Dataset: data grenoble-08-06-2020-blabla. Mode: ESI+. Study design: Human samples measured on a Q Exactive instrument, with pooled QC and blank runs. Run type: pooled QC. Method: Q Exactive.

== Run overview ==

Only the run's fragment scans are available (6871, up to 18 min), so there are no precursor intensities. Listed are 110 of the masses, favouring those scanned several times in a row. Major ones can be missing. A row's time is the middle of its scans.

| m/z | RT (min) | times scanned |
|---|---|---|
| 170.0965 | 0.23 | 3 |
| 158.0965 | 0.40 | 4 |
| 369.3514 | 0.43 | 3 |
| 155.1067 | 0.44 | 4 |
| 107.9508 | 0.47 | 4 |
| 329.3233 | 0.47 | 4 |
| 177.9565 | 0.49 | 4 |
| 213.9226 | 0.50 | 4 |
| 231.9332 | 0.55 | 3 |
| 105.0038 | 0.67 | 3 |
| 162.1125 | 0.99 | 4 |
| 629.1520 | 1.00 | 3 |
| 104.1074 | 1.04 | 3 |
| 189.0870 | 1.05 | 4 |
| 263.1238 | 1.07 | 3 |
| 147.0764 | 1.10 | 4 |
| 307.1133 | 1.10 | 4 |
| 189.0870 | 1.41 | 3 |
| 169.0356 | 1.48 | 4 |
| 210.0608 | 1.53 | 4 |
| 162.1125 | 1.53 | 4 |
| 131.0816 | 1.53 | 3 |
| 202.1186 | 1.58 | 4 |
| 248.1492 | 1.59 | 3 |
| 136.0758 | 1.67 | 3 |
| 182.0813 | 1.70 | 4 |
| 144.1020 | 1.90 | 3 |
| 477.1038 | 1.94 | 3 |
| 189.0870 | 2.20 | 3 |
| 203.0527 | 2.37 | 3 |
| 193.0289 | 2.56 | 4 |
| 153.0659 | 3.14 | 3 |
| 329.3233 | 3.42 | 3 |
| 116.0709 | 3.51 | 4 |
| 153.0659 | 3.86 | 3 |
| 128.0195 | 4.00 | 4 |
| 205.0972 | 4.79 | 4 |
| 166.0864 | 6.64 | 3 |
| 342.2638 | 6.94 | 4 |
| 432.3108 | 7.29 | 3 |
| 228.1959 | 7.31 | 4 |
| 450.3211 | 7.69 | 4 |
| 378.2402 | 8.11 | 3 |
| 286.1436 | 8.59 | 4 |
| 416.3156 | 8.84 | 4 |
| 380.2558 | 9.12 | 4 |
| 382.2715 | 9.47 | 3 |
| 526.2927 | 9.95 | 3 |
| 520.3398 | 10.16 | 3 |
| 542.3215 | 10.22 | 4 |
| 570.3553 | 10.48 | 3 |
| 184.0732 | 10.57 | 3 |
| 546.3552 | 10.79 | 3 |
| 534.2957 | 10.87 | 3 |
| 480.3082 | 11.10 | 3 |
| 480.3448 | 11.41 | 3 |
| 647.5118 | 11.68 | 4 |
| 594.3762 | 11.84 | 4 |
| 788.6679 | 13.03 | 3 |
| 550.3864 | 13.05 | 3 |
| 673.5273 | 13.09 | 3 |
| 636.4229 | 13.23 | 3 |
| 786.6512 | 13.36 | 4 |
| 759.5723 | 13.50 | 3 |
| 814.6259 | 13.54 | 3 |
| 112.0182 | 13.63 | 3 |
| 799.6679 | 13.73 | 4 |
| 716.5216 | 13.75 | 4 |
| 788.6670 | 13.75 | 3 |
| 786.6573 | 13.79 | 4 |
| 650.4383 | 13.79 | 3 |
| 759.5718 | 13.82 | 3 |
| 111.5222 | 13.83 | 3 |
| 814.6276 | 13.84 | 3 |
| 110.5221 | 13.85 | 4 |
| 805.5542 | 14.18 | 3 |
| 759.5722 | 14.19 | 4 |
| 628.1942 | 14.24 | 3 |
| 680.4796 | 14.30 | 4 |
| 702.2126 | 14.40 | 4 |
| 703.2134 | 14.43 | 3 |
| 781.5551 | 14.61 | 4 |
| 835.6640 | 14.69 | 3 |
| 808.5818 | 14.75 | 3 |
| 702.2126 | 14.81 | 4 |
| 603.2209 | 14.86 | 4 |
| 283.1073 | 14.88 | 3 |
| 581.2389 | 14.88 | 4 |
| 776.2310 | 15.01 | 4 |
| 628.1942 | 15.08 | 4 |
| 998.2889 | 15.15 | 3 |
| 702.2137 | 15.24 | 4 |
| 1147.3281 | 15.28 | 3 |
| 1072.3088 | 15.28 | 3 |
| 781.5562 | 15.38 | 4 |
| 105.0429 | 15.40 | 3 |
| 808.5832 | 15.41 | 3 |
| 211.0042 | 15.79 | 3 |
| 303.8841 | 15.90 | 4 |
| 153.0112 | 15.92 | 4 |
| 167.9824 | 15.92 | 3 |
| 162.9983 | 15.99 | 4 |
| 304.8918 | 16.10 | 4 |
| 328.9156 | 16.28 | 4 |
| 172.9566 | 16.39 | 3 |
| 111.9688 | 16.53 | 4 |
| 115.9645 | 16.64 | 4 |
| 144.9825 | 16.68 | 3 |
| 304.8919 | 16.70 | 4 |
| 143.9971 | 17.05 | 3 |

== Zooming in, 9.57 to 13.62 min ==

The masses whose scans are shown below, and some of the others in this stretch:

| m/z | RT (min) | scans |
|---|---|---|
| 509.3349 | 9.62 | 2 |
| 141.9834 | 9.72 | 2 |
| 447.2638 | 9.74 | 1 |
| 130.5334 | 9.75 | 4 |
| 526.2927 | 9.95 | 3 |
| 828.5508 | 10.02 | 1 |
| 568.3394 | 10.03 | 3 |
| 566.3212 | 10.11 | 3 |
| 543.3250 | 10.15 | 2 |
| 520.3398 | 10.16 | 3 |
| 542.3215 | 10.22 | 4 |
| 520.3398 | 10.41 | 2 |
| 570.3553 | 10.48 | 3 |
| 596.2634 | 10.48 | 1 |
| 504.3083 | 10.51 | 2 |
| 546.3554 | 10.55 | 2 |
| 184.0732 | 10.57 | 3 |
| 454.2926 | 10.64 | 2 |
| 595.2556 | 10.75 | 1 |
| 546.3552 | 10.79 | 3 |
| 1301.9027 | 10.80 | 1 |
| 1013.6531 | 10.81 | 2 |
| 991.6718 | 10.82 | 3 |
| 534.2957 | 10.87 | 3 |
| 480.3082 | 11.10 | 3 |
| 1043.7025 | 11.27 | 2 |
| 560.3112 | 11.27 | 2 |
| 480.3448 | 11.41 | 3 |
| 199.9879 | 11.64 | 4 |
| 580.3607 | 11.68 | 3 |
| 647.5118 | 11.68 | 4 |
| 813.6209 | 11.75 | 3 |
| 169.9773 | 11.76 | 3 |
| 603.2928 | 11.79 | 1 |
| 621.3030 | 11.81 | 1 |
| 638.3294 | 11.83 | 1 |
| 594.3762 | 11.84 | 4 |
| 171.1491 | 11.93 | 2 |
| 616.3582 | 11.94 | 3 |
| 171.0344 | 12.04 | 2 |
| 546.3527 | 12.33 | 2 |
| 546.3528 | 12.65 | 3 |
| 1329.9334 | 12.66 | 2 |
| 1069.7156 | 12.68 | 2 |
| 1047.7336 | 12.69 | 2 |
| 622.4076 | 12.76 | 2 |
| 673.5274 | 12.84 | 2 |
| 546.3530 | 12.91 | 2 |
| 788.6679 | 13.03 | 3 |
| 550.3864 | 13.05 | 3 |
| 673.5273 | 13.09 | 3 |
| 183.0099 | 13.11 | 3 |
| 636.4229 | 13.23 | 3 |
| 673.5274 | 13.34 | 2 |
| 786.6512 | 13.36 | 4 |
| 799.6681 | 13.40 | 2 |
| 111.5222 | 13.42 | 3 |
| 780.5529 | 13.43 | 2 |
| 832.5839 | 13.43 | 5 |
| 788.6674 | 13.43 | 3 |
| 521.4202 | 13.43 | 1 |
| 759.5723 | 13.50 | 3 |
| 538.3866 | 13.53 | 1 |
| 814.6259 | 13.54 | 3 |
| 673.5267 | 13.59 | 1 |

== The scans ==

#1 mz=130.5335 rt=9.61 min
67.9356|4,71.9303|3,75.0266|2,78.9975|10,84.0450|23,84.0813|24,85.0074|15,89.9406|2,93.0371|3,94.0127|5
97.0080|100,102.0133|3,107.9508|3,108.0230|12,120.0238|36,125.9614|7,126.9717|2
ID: Unassigned.

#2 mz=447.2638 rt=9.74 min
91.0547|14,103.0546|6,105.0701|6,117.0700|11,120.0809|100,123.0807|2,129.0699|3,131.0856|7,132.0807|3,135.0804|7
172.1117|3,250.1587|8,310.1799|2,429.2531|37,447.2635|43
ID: [M+H]+ of C28H34N2O3; best candidate, uncertain: Cc1cccc(C)c1OCC(=O)NC(Cc1ccccc1)C(O)CC(N)Cc1ccccc1. Estimated probability 0.68. Class: Benzene and substituted derivatives.
Peak assignments:
447.2635 C28H35N2O3+ precursor
135.0804 C9H11O+
131.0856 C10H11+
120.0809 C8H10N+
117.0700 C9H9+
105.0701 C8H9+
103.0546 C8H7+
91.0547 C7H7+
Possible structures for C28H34N2O3 [M+H]+ (probability):
Cc1cccc(C)c1OCC(=O)NC(Cc1ccccc1)C(O)CC(N)Cc1ccccc1 (68%)
Cc1cccc(C)c1OCC(=O)NC(Cc1ccccc1)CC(O)C(N)Cc1ccccc1 (8%)
none of these (24%)

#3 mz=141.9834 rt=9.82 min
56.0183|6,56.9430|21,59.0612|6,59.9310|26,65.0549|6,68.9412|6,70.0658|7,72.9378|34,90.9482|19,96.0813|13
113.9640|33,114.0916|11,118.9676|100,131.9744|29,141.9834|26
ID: Probably not a sample metabolite as such: chromium adduct ion, CrC2H6N2O2+. Estimated probability 0.71.

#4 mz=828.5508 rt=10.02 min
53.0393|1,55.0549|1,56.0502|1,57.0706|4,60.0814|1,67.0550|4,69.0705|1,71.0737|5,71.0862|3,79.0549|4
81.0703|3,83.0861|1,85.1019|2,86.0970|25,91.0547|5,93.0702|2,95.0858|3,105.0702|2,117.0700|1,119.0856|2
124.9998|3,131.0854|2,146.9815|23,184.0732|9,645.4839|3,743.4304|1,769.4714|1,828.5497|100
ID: C46H80NNaO8P+; most likely C46H80NO8P as [M+Na]+. No structure assigned. Estimated probability 0.82. Class: Glycerophospholipids.
Peak assignments:
828.5497 C46H80NNaO8P+ precursor
645.4839 C34H71NaO7P+
146.9815 C2H5NaO4P+
131.0854 C10H11+
119.0856 C9H11+
117.0700 C9H9+
105.0702 C8H9+
95.0858 C7H11+
93.0702 C7H9+
91.0547 C7H7+
86.0970 C5H12N+
85.1019 C6H13+
83.0861 C6H11+
81.0703 C6H9+
79.0549 C6H7+
71.0862 C5H11+
67.0550 C5H7+
57.0706 C4H9+
56.0502 C3H6N+
55.0549 C4H7+
53.0393 C4H5+

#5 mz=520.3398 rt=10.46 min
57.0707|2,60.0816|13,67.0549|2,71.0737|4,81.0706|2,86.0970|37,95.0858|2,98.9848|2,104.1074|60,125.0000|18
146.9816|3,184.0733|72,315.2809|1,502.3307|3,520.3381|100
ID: No annotation.

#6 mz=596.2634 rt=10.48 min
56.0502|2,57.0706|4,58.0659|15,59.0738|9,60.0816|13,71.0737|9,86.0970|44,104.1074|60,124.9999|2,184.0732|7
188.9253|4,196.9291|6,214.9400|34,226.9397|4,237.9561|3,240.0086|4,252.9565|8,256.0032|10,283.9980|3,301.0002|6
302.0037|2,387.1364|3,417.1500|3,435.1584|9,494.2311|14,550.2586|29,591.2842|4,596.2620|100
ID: Mass differences fit CH2O2 to 550.2586.

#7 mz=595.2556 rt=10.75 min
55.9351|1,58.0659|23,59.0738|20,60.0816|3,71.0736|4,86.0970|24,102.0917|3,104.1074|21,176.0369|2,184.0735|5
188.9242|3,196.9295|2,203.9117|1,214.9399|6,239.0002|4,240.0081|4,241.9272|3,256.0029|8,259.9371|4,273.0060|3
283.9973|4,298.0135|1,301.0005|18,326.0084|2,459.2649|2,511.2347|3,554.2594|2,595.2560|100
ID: Unknown.

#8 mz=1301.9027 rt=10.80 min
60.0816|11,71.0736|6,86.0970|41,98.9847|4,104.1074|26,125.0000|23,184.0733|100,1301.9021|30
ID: Unassigned.

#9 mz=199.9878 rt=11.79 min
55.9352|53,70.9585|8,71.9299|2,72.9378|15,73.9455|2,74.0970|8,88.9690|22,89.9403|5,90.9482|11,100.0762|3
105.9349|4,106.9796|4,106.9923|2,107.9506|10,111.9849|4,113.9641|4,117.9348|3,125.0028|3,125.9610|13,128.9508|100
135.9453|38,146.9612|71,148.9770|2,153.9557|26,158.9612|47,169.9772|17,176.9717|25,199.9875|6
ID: Likely inorganic or metal-containing ion. Estimated probability 0.80.

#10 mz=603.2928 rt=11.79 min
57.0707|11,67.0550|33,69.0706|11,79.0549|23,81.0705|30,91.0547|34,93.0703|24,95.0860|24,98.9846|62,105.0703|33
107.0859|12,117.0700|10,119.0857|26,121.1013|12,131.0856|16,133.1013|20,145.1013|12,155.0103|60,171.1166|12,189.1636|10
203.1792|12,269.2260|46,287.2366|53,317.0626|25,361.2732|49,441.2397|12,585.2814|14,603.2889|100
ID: Unknown.

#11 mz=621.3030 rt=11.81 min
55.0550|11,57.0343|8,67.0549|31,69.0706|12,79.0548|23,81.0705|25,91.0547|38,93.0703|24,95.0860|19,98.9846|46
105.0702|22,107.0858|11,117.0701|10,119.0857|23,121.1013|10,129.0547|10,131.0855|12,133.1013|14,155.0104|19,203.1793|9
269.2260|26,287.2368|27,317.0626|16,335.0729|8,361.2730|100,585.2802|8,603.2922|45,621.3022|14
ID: Composition C29H50O12P+; not identified further. Estimated probability 0.99. Class: Glycerophospholipids.
Peak assignments:
621.3022 C29H50O12P+ precursor
203.1793 C15H23+
155.0104 C3H8O5P+
133.1013 C10H13+
131.0855 C10H11+
129.0547 C6H9O3+
121.1013 C9H13+
119.0857 C9H11+
117.0701 C9H9+
107.0858 C8H11+
105.0702 C8H9+
98.9846 H4O4P+
95.0860 C7H11+
93.0703 C7H9+
91.0547 C7H7+
81.0705 C6H9+
79.0548 C6H7+
69.0706 C5H9+
67.0549 C5H7+
57.0343 C3H5O+
55.0550 C4H7+

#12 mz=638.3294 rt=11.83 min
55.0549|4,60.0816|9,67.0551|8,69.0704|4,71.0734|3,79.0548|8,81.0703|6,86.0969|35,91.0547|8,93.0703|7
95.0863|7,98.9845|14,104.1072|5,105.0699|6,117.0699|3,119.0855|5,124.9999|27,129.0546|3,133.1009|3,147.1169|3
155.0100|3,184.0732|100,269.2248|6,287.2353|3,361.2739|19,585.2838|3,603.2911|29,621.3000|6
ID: Tentative composition C29H53NO12P+. This scan alone may not settle the call. Estimated probability 0.82.
Peak assignments:
361.2739 C23H37O3+
184.0732 C5H15NO4P+
124.9999 C2H6O4P+
119.0855 C9H11+
105.0699 C8H9+
98.9845 H4O4P+
95.0863 C7H11+
93.0703 C7H9+
91.0547 C7H7+
81.0703 C6H9+
79.0548 C6H7+
69.0704 C5H9+
67.0551 C5H7+

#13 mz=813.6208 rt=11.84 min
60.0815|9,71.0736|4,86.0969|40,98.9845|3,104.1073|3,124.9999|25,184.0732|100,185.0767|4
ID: Tentative composition C46H87NO8P+. The selected precursor is its M+1 isotope peak. Estimated probability 0.52.

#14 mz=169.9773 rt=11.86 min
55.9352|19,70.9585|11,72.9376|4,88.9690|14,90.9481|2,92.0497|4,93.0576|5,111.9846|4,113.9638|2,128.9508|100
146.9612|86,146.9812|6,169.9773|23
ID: Likely inorganic or metal-containing ion. Estimated probability 0.80.

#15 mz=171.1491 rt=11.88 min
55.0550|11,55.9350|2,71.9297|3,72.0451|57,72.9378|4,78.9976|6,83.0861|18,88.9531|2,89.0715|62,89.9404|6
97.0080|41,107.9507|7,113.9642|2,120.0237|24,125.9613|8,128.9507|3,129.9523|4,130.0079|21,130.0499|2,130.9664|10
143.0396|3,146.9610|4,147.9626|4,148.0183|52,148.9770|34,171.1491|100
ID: C9H19N2O+; most likely C9H18N2O as [M+H]+. No structure assigned.

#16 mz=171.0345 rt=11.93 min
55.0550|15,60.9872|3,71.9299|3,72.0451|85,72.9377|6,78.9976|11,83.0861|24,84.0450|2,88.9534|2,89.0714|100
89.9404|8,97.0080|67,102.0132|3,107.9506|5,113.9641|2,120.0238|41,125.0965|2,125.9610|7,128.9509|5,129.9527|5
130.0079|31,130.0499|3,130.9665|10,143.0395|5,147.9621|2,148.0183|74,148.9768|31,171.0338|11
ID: Unassigned.

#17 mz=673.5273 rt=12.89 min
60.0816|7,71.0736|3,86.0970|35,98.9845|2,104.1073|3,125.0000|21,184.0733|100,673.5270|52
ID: sphingomyelin; SM 32:2;O2; C37H73N2O6P; [M+H]+.
Peak assignments:
673.5270 C37H74N2O6P+ precursor
184.0733 C5H15NO4P+
125.0000 C2H6O4P+
86.0970 C5H12N+
60.0816 C3H10N+

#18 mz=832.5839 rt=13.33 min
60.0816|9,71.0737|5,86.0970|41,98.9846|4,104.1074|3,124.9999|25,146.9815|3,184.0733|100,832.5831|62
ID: Lipid PC 40:7 (C48H82NO8P, [M+H]+); chains and positions are not fixed. Estimated probability 0.93.
Peak assignments:
832.5831 C48H83NO8P+ precursor
184.0733 C5H15NO4P+
124.9999 C2H6O4P+
86.0970 C5H12N+
60.0816 C3H10N+

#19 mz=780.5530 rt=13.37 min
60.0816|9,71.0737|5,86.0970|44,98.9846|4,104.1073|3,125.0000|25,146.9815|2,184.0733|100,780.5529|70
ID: Composition C44H79NO8P+; not identified further. Estimated probability 1.00. Class: Glycerophospholipids.
Peak assignments:
780.5529 C44H79NO8P+ precursor
184.0733 C5H15NO4P+
125.0000 C2H6O4P+
86.0970 C5H12N+
60.0816 C3H10N+

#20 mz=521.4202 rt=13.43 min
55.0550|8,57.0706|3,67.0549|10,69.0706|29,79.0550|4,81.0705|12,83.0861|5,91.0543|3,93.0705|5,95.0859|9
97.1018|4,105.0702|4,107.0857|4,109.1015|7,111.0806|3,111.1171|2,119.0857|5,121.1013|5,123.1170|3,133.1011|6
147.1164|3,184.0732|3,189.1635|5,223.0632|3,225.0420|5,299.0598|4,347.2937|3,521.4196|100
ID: Composition C32H57O5+; not identified further. Estimated probability 0.93.
Peak assignments:
521.4196 C32H57O5+ precursor
189.1635 C14H21+
147.1164 C11H15+
133.1011 C10H13+
123.1170 C9H15+
121.1013 C9H13+
119.0857 C9H11+
111.1171 C8H15+
111.0806 C7H11O+
109.1015 C8H13+
107.0857 C8H11+
105.0702 C8H9+
97.1018 C7H13+
95.0859 C7H11+
93.0705 C7H9+
91.0543 C7H7+
83.0861 C6H11+
81.0705 C6H9+
79.0550 C6H7+
69.0706 C5H9+
67.0549 C5H7+
57.0706 C4H9+
55.0550 C4H7+

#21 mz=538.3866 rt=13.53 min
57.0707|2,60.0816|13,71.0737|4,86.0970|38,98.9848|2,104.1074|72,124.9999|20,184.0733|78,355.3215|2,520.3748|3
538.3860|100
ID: LPC 19:0, C27H56NO7P, [M+H]+; lysophosphatidylcholine by its class-specific fragments.
Peak assignments:
538.3860 C27H57NO7P+ precursor
184.0733 C5H15NO4P+
124.9999 C2H6O4P+
104.1074 C5H14NO+
86.0970 C5H12N+
60.0816 C3H10N+

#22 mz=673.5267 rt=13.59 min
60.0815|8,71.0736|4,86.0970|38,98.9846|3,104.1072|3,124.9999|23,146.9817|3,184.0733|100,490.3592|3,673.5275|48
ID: C37H74N2O6P+; most likely C37H73N2O6P as [M+H]+. No structure assigned. Estimated probability 0.98.
Peak assignments:
673.5275 C37H74N2O6P+ precursor
184.0733 C5H15NO4P+
124.9999 C2H6O4P+
86.0970 C5H12N+
60.0815 C3H10N+

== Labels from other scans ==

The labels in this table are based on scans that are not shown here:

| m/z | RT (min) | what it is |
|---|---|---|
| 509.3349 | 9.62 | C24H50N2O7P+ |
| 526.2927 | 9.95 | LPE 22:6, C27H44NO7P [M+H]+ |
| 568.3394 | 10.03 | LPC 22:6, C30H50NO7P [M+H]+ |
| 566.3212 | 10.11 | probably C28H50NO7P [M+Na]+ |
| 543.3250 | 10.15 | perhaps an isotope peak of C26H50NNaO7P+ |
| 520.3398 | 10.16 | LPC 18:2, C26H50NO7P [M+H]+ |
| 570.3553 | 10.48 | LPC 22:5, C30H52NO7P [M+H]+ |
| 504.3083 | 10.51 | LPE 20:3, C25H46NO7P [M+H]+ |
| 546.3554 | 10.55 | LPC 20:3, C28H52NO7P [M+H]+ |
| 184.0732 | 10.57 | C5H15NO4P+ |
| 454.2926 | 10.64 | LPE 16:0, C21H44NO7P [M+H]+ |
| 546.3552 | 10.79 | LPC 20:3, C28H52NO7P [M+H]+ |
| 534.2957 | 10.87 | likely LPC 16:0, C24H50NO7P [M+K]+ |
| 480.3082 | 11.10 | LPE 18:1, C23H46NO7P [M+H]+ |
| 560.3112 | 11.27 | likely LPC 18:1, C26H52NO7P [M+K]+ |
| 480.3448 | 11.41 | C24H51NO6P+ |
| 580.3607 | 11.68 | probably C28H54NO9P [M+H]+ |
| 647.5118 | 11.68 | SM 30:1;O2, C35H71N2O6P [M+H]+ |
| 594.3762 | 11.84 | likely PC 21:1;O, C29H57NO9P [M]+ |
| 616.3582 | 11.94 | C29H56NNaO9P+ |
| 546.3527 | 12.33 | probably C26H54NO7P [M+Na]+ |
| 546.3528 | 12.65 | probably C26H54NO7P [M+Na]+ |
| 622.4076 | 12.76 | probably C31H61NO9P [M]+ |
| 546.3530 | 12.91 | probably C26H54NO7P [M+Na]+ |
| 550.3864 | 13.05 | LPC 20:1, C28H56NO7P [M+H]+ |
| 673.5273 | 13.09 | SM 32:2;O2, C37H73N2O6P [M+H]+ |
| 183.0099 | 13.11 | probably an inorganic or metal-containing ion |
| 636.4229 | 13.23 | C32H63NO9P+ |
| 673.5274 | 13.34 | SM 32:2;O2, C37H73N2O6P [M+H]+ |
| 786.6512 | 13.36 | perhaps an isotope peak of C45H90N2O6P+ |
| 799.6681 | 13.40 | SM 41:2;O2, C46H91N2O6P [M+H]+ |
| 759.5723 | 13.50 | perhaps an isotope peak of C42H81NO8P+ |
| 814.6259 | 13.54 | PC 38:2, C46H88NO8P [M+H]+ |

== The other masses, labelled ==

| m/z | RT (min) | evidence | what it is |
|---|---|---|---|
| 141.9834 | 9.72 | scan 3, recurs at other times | probably a chromium adduct ion (perhaps background, or a peak's tail) |
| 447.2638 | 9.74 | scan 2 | tentatively Cc1cccc(C)c1OCC(=O)NC(Cc1ccccc1)C(O)CC(N)Cc1ccccc1, C28H34N2O3 [M+H]+ |
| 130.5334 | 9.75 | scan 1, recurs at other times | no label (perhaps background, or a peak's tail) |
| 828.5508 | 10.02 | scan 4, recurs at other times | probably C46H80NO8P [M+Na]+ (perhaps background, or a peak's tail) |
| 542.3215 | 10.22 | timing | probably [M+Na]+ of the molecule that gives 520.3398 (LPC 18:2) |
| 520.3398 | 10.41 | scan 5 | no label |
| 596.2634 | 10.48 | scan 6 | no label |
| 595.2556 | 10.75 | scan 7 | no label |
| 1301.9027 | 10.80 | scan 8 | no label |
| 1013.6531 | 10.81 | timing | probably [2M+Na]+ of the molecule that gives 534.2957 (likely LPC 16:0) |
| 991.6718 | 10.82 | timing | probably [2M+H]+ of the molecule that gives 534.2957 (likely LPC 16:0) |
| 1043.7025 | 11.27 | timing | probably [2M+H]+ of the molecule that gives 560.3112 (likely LPC 18:1) |
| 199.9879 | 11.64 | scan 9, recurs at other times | probably an inorganic or metal-containing ion (perhaps background, or a peak's tail) |
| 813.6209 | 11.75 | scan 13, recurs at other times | perhaps an isotope peak of C46H87NO8P+ (perhaps background, or a peak's tail) |
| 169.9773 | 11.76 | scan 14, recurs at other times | probably an inorganic or metal-containing ion (perhaps background, or a peak's tail) |
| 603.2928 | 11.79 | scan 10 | no label |
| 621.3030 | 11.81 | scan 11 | C29H50O12P+ |
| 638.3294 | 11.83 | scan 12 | tentatively C29H53NO12P+ |
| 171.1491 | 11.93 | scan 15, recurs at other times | probably C9H18N2O [M+H]+ (perhaps background, or a peak's tail) |
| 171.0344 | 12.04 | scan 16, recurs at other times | no label (perhaps background, or a peak's tail) |
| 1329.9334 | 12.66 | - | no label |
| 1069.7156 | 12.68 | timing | probably [2M+Na]+ of the molecule that gives 546.3528 (C26H54NO7P) |
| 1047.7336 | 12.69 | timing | probably [2M+H]+ of the molecule that gives 546.3528 (C26H54NO7P) |
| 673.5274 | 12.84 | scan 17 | SM 32:2;O2, C37H73N2O6P [M+H]+ |
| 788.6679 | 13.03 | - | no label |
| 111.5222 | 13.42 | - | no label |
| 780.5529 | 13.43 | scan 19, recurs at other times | C44H79NO8P+ (perhaps background, or a peak's tail) |
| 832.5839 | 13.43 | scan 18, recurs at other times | PC 40:7, C48H82NO8P [M+H]+ (perhaps background, or a peak's tail) |
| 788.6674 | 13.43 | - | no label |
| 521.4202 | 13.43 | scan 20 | C32H57O5+ |
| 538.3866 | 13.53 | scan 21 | LPC 19:0, C27H56NO7P [M+H]+ |
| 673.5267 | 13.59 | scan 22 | probably C37H73N2O6P [M+H]+ |

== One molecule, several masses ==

- At 10.16 min, 2 masses probably come from one molecule, LPC 18:2 (C26H50NO7P): 520.3398 [M+H]+ and 542.3215 [M+Na]+.
- At 10.87 min, 3 masses probably come from one molecule, likely LPC 16:0 (C24H50NO7P): 534.2957 [M+K]+, 991.6718 [2M+H]+ and 1013.6531 [2M+Na]+.
- At 11.27 min, 2 masses probably come from one molecule, likely LPC 18:1 (C26H52NO7P): 560.3112 [M+K]+ and 1043.7025 [2M+H]+.
- At 12.65 min, 3 masses probably come from one molecule, C26H54NO7P: 546.3528 [M+Na]+, 1047.7336 [2M+H]+ and 1069.7156 [2M+Na]+.